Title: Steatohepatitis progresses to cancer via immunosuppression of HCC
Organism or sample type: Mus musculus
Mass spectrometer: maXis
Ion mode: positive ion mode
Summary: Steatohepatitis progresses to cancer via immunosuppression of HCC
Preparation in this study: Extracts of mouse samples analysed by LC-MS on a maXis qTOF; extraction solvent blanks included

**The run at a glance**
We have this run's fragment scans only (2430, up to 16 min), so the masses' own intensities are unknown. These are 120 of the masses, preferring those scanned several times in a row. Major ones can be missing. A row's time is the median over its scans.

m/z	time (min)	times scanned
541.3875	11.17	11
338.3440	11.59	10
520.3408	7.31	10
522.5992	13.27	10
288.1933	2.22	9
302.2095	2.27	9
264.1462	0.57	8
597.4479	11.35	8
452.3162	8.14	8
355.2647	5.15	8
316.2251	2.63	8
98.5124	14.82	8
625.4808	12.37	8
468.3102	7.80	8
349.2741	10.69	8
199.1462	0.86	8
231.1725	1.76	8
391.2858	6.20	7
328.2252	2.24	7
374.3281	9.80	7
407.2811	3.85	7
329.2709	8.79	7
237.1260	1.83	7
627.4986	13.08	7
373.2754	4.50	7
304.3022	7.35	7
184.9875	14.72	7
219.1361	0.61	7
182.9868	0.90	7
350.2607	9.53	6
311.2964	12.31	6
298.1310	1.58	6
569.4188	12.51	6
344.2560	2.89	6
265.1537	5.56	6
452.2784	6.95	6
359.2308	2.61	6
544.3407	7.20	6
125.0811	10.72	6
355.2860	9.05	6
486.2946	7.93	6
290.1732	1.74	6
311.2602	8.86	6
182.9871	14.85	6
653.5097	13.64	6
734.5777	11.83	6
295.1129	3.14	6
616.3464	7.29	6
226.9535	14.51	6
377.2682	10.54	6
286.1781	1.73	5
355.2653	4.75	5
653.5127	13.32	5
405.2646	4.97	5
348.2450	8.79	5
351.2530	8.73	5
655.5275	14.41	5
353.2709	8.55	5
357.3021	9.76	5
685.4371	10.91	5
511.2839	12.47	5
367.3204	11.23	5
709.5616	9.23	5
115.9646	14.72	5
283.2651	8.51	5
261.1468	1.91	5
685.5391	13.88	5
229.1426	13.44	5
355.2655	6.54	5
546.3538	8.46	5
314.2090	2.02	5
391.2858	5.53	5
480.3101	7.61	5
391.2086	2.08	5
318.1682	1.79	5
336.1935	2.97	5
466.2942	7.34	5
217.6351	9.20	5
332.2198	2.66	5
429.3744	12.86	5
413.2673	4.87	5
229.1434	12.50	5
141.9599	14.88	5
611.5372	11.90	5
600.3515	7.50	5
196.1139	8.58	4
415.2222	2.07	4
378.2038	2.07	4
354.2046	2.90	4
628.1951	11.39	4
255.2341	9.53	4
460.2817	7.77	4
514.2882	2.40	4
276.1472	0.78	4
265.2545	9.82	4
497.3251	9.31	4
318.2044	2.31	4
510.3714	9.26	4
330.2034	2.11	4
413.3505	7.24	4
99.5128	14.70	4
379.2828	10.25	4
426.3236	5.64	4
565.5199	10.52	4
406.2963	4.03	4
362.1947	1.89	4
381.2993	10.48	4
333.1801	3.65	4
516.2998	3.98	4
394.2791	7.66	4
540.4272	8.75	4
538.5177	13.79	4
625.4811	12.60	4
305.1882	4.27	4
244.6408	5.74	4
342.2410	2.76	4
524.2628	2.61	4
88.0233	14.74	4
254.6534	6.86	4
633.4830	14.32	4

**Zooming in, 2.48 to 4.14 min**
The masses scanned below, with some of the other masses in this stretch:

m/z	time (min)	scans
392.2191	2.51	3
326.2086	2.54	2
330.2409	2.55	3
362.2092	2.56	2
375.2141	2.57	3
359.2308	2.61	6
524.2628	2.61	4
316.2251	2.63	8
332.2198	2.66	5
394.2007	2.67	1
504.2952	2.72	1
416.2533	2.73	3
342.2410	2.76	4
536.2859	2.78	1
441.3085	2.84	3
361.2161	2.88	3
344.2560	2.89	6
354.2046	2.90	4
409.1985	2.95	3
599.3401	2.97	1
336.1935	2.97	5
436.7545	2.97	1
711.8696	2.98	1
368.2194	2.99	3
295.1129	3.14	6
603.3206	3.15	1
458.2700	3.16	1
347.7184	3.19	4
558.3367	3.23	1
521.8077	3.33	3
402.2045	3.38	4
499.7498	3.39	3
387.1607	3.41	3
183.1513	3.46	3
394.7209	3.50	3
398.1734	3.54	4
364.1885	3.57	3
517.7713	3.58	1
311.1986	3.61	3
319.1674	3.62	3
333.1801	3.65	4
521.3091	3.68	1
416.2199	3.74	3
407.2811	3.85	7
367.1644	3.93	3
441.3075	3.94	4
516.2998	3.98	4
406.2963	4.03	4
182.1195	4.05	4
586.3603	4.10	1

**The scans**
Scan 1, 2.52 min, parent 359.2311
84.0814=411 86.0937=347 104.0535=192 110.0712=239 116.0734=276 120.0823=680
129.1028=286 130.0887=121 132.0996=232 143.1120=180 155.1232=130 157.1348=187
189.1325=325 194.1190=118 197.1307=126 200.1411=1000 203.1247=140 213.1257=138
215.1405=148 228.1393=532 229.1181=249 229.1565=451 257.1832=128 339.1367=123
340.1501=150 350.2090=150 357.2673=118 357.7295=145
C16H31N4O5+; most likely C16H30N4O5 as [M+H]+. No structure assigned. This scan alone may not settle the call.
Annotated peaks: 84.0814 C5H10N+ | 110.0712 C5H8N3+ | 120.0823 C8H10N+ | 129.1028 C6H13N2O+ | 157.1348 C8H17N2O+ | 194.1190 C11H16NO2+ | 197.1307 C10H17N2O2+ | 200.1411 C9H18N3O2+ | 213.1257 C10H17N2O3+ | 215.1405 C10H19N2O3+ | 228.1393 C15H18NO+ | 229.1181 C10H17N2O4+ | 229.1565 C11H21N2O3+

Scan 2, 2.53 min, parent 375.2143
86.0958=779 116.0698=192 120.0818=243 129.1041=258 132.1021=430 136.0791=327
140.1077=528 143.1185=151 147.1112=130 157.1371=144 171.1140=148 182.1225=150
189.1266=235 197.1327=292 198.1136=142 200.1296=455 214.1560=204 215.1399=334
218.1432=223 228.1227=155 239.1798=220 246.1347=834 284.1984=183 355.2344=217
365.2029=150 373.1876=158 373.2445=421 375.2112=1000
C17H31N2O7+; most likely C17H30N2O7 as [M+H]+. No structure assigned. This scan alone may not settle the call.
Annotated peaks: 86.0958 C5H12N+ | 116.0698 C5H10NO2+ | 120.0818 C8H10N+ | 129.1041 C6H13N2O+ | 132.1021 C6H14NO2+ | 140.1077 C8H14NO+ | 143.1185 C7H15N2O+ | 171.1140 C8H15N2O2+ | 189.1266 C13H17O+ | 197.1327 C15H17+ | 198.1136 C10H16NO3+ | 200.1296 C10H18NO3+ | 215.1399 C10H19N2O3+ | 228.1227 C11H18NO4+ | 246.1347 C11H20NO5+ | 375.2112 C17H31N2O7+ precursor

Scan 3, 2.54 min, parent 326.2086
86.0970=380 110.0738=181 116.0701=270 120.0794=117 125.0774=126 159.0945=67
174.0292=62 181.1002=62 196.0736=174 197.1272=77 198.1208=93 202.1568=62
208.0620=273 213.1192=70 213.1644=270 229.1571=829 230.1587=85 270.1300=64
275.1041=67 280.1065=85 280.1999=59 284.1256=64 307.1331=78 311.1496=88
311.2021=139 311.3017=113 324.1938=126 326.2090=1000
C16H28N3O4+; most likely C16H27N3O4 as [M+H]+. No structure assigned. This scan alone may not settle the call.
Structure candidates for C16H27N3O4 [M+H]+, most likely first: Pro-Pro-Ile, CCC(C)C(NC(=O)C1CCCN1C(=O)C1CCCN1)C(=O)O (16%) | CC(C)C(NC(=O)C1CCN(C(=O)C2CCCN2)CC1)C(=O)O (4%) | Ile-Pro-Pro, CCC(C)C(N)C(=O)N1CCCC1C(=O)N1CCCC1C(=O)O (4%) | Pro-Ile-Pro, CCC(C)C(NC(=O)C1CCCN1)C(=O)N1CCCC1C(=O)O (3%) | Pro-Pro-Leu, CC(C)CC(NC(=O)C1CCCN1C(=O)C1CCCN1)C(=O)O (3%) | none of these (70%)
Annotated peaks: 86.0970 C5H12N+ | 116.0701 C5H10NO2+ | 181.1002 C14H13+ | 196.0736 C8H10N3O3+ | 197.1272 C10H17N2O2+ | 202.1568 C9H20N3O2+ | 229.1571 C11H21N2O3+ loss of C5H7NO | 280.1999 C15H26N3O2+ loss of CH2O2 | 326.2090 C16H28N3O4+ precursor

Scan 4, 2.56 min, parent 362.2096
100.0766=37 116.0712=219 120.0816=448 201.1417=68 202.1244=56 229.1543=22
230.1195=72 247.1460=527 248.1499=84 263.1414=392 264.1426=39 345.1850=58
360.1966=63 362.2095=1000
[M+H]+ of C19H27N3O4; a weak lead is Val-Phe-Pro, CC(C)C(N)C(=O)NC(Cc1ccccc1)C(=O)N1CCCC1C(=O)O or something close to it.
Annotated peaks: 100.0766 C5H10NO+ | 116.0712 C5H10NO2+ | 120.0816 C8H10N+ | 201.1417 C13H17N2+ | 202.1244 C13H16NO+ | 229.1543 C11H21N2O3+ | 230.1195 C14H16NO2+ | 247.1460 C14H19N2O2+ | 263.1414 C14H19N2O3+ loss of C5H9NO | 345.1850 C19H25N2O4+ loss of NH3 | 362.2095 C19H28N3O4+ precursor

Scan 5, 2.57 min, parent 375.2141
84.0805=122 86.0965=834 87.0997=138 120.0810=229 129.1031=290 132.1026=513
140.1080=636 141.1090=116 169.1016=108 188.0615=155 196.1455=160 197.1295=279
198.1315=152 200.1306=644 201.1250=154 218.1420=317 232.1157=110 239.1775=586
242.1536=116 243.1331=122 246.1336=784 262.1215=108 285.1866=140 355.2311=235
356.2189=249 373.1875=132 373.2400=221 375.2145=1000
Tentative composition C17H31N2O7+. This scan alone may not settle the call.
Annotated peaks: 84.0805 C5H10N+ | 86.0965 C5H12N+ | 120.0810 C8H10N+ | 129.1031 C6H13N2O+ | 132.1026 C6H14NO2+ | 140.1080 C8H14NO+ | 169.1016 C13H13+ | 197.1295 C10H17N2O2+ | 200.1306 C10H18NO3+ | 201.1250 C9H17N2O3+ | 218.1420 C10H20NO4+ | 239.1775 C13H23N2O2+ | 242.1536 C16H20NO+ | 243.1331 C11H19N2O4+ | 246.1336 C11H20NO5+ | 375.2145 C17H31N2O7+ precursor

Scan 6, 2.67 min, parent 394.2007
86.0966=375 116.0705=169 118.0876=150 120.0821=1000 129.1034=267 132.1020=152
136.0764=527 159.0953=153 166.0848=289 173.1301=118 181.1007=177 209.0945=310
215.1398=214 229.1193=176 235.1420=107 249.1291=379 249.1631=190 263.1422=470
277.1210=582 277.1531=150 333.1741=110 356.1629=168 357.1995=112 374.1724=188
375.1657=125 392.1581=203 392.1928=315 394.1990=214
C19H28N3O6+; most likely C19H27N3O6 as [M+H]+. No structure assigned.
Annotated peaks: 86.0966 C5H12N+ | 116.0705 C5H10NO2+ | 118.0876 C5H12NO2+ | 120.0821 C8H10N+ | 129.1034 C6H13N2O+ | 132.1020 C6H14NO2+ | 136.0764 C8H10NO+ | 173.1301 C8H17N2O2+ | 181.1007 C14H13+ | 215.1398 C10H19N2O3+ | 229.1193 C10H17N2O4+ | 249.1291 C18H17O+ | 249.1631 C14H21N2O2+ | 263.1422 C14H19N2O3+ | 277.1210 C14H17N2O4+ | 394.1990 C19H28N3O6+ precursor

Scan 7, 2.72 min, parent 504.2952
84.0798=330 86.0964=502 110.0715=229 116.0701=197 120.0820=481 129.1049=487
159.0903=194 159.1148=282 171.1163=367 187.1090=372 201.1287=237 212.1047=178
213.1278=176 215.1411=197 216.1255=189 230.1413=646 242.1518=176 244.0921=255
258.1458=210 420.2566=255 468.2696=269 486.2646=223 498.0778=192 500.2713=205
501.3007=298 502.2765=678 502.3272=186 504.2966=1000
Mass differences fit 2 H2O to 468.2696. By mass alone: 116.0701 C5H10NO2+, 86.0964 C5H12N+, 84.0798 C5H10N+. Often a marker: 86.0964 (leucine or isoleucine immonium), 84.0798 (lysine or pipecolate immonium); isomers are possible.

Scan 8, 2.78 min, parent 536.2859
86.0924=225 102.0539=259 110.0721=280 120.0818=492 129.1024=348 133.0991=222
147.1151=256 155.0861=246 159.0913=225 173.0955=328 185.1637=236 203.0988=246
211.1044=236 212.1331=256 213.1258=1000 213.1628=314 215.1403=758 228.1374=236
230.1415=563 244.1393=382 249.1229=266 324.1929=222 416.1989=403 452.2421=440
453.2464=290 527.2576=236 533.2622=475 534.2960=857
By mass alone: 120.0818 C8H10N+, 102.0539 C4H8NO2+. Often a marker: 120.0818 (phenylalanine immonium); isomers are possible.

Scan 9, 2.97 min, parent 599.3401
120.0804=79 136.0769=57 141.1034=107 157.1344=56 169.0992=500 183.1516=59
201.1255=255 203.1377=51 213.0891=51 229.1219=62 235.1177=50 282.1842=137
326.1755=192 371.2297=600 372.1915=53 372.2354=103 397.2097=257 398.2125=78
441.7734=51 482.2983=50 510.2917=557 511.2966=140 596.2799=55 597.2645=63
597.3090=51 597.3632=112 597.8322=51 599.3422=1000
C27H47N6O9+; most likely C27H46N6O9 as [M+H]+. No structure assigned. Class: Polypeptides.
Annotated peaks: 120.0804 C8H10N+ | 136.0769 C8H10NO+ | 141.1034 C7H13N2O+ | 157.1344 C8H17N2O+ | 169.0992 C8H13N2O2+ | 183.1516 C10H19N2O+ | 201.1255 C9H17N2O3+ | 372.1915 C15H26N5O6+ | 482.2983 C23H40N5O6+ | 510.2917 C24H40N5O7+ loss of C3H7NO2 | 599.3422 C27H47N6O9+ precursor

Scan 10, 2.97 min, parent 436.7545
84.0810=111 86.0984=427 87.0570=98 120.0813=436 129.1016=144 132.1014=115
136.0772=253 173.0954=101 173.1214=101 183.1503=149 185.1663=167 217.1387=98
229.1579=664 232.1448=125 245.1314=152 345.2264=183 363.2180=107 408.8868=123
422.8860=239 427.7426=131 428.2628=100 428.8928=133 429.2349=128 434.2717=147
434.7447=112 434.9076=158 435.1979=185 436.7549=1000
By mass alone: 87.0570 C3H7N2O+, 86.0984 C5H12N+, 84.0810 C5H10N+. Often a marker: 86.0984 (leucine or isoleucine immonium), 84.0810 (lysine or pipecolate immonium); isomers are possible.

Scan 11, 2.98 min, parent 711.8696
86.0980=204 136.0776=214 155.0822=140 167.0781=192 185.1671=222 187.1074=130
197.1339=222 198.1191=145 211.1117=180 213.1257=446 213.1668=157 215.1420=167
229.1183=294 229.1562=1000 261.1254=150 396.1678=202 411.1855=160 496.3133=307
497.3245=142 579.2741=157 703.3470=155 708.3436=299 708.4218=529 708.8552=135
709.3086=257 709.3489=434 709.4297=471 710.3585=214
By mass alone: 86.0980 C5H12N+. Often a marker: 86.0980 (leucine or isoleucine immonium); isomers are possible.

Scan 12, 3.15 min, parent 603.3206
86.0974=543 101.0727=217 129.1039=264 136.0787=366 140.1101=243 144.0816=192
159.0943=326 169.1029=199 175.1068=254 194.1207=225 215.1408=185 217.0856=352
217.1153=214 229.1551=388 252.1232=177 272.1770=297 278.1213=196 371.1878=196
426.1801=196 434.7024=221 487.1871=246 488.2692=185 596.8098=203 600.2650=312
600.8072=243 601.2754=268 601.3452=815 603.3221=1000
By mass alone: 101.0727 C4H9N2O+, 86.0974 C5H12N+. Often a marker: 86.0974 (leucine or isoleucine immonium); isomers are possible.

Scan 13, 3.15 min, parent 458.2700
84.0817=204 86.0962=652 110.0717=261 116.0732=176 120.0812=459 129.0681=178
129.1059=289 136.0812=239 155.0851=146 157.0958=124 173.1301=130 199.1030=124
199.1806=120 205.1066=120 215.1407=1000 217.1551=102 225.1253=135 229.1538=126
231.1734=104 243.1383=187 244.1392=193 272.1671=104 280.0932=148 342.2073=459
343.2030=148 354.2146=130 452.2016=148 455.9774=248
Tentative composition C21H37N4O7+. What was isolated is the M+1 isotope of that ion.

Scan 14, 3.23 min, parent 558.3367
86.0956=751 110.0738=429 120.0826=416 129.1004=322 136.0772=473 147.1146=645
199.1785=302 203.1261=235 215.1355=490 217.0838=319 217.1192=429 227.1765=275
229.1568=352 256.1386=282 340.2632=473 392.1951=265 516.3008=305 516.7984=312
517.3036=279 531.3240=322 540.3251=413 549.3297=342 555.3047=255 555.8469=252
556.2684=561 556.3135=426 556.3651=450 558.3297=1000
Tentative composition C29H44N5O6+. This scan alone may not settle the call.
Annotated peaks: 86.0956 C5H12N+ | 120.0826 C8H10N+ | 136.0772 C8H10NO+ | 147.1146 C6H15N2O2+ | 217.0838 C8H13N2O5+ | 217.1192 C9H17N2O4+ | 227.1765 C12H23N2O2+ | 229.1568 C11H21N2O3+ | 392.1951 C18H26N5O5+ | 517.3036 C27H41N4O6+ loss of C2H3N | 531.3240 C28H43N4O6+ loss of HCN | 540.3251 C29H42N5O5+ loss of H2O | 558.3297 C29H44N5O6+ precursor

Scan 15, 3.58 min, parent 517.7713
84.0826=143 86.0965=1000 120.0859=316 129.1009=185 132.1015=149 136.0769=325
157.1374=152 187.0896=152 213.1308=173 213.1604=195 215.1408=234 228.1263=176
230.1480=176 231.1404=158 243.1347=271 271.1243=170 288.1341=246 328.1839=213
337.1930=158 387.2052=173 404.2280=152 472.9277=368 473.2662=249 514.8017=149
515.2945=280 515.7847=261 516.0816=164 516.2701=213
By mass alone: 86.0965 C5H12N+, 84.0826 C5H10N+. Often a marker: 86.0965 (leucine or isoleucine immonium); isomers are possible.

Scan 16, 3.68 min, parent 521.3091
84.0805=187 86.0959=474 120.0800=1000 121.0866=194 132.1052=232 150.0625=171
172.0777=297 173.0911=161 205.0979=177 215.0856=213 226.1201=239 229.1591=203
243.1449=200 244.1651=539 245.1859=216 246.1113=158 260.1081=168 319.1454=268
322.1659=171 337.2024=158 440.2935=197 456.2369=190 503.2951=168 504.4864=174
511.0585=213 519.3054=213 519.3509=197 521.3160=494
Mass differences fit H2O to 503.2951. By mass alone: 86.0959 C5H12N+, 84.0805 C5H10N+. Often a marker: 86.0959 (leucine or isoleucine immonium), 84.0805 (lysine or pipecolate immonium); isomers are possible.

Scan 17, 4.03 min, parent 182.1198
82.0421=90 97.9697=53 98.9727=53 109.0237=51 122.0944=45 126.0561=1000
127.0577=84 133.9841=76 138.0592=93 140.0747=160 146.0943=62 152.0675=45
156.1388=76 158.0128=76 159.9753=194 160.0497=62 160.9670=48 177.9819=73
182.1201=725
C10H16NO2+; most likely C10H15NO2 as [M+H]+. No structure assigned. This scan alone may not settle the call.
Annotated peaks: 126.0561 C6H8NO2+ loss of C4H8 | 182.1201 C10H16NO2+ precursor

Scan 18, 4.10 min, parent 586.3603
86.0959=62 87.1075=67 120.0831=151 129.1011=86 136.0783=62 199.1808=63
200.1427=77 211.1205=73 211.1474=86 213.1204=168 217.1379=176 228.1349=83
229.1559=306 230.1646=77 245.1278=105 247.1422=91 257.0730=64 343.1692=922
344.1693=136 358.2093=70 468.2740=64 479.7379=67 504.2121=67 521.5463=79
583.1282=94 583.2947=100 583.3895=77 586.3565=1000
C31H48N5O6+; most likely C31H47N5O6 as [M+H]+. No structure assigned. This scan alone may not settle the call.
Annotated peaks: 86.0959 C5H12N+ | 199.1808 C11H23N2O+ | 200.1427 C14H18N+ | 213.1204 C5H17N4O5+ | 228.1349 C10H18N3O3+ | 229.1559 C11H21N2O3+ | 247.1422 C9H19N4O4+ | 257.0730 C17H9N2O+ | 343.1692 C19H23N2O4+ | 358.2093 C15H28N5O5+ | 586.3565 C31H48N5O6+ precursor

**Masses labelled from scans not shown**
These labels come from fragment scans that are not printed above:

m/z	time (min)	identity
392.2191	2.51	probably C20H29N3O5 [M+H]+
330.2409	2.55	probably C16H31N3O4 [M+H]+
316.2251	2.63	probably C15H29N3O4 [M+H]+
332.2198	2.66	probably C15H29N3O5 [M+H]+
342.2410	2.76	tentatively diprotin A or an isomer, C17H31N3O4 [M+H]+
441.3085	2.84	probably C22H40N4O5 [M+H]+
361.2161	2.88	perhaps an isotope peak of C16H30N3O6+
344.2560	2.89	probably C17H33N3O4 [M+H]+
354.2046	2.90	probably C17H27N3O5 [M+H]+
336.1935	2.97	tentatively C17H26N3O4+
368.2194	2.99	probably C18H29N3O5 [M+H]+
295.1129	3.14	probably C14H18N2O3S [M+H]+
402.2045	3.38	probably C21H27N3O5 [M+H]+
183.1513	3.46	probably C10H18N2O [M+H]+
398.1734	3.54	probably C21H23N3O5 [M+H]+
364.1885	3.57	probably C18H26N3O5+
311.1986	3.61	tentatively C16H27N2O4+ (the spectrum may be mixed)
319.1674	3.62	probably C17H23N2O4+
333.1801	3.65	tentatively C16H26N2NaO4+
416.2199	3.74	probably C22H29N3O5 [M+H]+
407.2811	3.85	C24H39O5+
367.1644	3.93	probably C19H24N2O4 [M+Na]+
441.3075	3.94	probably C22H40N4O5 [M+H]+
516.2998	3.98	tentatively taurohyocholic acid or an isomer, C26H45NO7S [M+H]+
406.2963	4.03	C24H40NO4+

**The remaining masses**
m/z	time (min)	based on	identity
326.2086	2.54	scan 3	probably C16H27N3O4 [M+H]+
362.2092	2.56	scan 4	tentatively Val-Phe-Pro or an isomer, C19H27N3O4 [M+H]+
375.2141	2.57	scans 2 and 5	probably C17H30N2O7 [M+H]+
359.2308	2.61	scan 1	probably C16H30N4O5 [M+H]+
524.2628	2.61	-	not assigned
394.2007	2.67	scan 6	probably C19H27N3O6 [M+H]+
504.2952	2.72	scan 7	not assigned
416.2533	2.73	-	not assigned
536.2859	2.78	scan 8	not assigned
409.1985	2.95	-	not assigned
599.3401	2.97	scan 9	probably C27H46N6O9 [M+H]+
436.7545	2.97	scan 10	not assigned
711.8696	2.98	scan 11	not assigned
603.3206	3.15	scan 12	not assigned
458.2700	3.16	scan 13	perhaps an isotope peak of C21H37N4O7+
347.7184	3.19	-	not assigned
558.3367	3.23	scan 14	tentatively C29H44N5O6+
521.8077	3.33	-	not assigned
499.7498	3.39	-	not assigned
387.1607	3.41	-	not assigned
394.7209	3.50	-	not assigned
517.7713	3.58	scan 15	not assigned
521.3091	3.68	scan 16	not assigned
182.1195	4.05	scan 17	probably C10H15NO2 [M+H]+
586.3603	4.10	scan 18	probably C31H47N5O6 [M+H]+